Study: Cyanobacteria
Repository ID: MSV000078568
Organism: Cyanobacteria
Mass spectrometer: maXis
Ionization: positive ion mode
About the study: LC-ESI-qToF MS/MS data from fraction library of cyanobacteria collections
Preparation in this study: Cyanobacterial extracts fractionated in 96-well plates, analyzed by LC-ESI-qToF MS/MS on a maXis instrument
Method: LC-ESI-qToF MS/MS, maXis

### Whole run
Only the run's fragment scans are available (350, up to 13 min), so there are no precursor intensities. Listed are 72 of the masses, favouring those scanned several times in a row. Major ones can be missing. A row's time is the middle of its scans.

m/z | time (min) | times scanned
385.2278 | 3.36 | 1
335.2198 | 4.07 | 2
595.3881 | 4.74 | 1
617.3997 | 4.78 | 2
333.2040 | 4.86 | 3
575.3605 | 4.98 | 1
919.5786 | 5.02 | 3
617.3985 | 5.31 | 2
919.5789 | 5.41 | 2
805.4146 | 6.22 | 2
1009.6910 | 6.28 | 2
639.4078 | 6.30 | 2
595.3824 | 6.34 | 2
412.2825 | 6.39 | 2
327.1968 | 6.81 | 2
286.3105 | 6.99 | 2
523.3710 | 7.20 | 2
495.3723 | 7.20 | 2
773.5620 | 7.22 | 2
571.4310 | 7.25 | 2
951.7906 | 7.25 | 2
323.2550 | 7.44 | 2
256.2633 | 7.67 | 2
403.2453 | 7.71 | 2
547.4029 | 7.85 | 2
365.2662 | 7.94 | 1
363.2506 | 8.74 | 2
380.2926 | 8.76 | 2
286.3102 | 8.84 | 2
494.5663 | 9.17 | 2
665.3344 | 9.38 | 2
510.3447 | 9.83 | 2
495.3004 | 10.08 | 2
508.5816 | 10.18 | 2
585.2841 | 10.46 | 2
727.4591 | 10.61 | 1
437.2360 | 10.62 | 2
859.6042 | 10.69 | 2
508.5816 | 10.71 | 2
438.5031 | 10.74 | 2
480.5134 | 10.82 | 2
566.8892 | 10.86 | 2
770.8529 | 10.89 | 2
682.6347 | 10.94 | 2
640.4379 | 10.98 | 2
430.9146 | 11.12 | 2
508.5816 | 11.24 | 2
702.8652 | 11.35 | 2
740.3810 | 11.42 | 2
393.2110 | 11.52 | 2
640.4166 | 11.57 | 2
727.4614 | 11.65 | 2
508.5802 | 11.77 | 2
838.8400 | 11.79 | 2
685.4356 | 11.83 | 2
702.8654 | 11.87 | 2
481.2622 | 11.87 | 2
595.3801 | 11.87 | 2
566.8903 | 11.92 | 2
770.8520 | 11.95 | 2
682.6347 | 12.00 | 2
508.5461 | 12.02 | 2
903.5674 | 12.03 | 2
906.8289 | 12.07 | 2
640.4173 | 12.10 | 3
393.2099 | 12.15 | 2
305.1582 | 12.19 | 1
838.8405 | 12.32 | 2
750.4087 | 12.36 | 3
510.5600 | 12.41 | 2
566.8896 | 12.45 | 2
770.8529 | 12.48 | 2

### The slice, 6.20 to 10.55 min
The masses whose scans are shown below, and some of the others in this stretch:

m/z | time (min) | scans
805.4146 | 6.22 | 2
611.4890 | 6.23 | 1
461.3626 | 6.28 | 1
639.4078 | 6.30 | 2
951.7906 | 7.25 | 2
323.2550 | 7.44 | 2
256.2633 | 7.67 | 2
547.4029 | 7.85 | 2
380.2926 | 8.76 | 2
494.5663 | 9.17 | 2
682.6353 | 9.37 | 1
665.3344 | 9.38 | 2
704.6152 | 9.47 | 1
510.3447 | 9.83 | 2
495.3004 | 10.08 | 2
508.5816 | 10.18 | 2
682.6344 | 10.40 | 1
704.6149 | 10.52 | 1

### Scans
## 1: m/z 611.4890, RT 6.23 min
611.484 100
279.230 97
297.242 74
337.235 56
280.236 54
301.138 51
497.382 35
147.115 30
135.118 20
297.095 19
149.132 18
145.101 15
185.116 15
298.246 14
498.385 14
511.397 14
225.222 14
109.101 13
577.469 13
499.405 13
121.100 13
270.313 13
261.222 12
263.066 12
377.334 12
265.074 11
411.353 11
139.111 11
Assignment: Ion formula probably C36H67O7+. Estimated probability 0.60.
Peaks:
611.484: C36H67O7+ precursor
511.397: C30H55O6+ loss of C6H12O
497.382: C29H53O6+ loss of C7H14O
337.235: C20H33O4+
297.242: C18H33O3+
279.230: C18H31O2+
261.222: C18H29O+
225.222: C15H29O+
185.116: C10H17O3+
149.132: C11H17+
145.101: C11H13+
139.111: C9H15O+
135.118: C10H15+
121.100: C9H13+
109.101: C8H13+

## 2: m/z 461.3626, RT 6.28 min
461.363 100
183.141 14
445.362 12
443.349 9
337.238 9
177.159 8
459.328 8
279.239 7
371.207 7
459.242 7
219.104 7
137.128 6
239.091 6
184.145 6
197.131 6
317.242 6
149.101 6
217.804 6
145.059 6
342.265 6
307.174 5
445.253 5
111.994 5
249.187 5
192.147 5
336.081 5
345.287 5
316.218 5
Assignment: Ion formula probably C29H49O4+. This ion alone may not settle the call.

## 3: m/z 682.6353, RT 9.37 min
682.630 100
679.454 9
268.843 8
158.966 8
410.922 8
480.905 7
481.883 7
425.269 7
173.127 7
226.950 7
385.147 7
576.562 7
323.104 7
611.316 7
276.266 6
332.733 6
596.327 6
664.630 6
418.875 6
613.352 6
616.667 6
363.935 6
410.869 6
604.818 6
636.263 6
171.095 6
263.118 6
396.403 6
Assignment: Ion formula probably C42H84NO5+. A better scan would help confirm this.

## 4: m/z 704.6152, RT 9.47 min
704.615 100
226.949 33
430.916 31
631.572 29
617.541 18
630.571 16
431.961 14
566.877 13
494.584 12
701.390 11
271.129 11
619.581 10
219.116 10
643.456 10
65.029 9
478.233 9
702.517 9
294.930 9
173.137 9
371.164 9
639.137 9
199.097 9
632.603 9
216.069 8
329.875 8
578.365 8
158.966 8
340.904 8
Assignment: Ion formula probably C42H83NNaO5+. This ion alone may not settle the call.

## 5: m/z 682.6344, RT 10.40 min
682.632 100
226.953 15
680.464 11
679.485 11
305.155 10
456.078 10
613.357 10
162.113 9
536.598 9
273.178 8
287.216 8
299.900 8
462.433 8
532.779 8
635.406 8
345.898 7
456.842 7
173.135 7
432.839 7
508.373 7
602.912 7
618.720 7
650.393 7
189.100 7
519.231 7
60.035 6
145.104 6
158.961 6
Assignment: Ion formula probably C42H84NO5+. A better scan would help confirm this.

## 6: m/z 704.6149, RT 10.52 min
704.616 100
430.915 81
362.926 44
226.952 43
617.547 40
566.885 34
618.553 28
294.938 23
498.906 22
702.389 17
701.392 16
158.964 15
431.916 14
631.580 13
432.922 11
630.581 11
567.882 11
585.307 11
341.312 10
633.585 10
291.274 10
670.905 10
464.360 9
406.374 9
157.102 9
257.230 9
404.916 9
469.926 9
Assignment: Ion formula probably C42H83NNaO5+. This ion alone may not settle the call. Much of the strong signal is not assigned to this ion.

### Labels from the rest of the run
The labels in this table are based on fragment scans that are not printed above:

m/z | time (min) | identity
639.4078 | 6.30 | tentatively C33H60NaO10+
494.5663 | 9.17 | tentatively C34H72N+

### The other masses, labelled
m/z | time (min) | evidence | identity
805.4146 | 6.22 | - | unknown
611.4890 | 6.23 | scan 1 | tentatively C36H67O7+
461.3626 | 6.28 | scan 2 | tentatively C29H49O4+
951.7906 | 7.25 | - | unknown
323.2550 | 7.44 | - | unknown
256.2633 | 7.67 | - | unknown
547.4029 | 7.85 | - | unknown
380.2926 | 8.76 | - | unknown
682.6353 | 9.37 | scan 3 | tentatively C42H84NO5+
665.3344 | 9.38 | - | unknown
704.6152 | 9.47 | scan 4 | tentatively C42H83NNaO5+
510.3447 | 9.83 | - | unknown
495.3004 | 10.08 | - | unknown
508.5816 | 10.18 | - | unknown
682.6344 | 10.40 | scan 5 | tentatively C42H84NO5+
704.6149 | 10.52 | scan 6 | tentatively C42H83NNaO5+ (the spectrum may be mixed)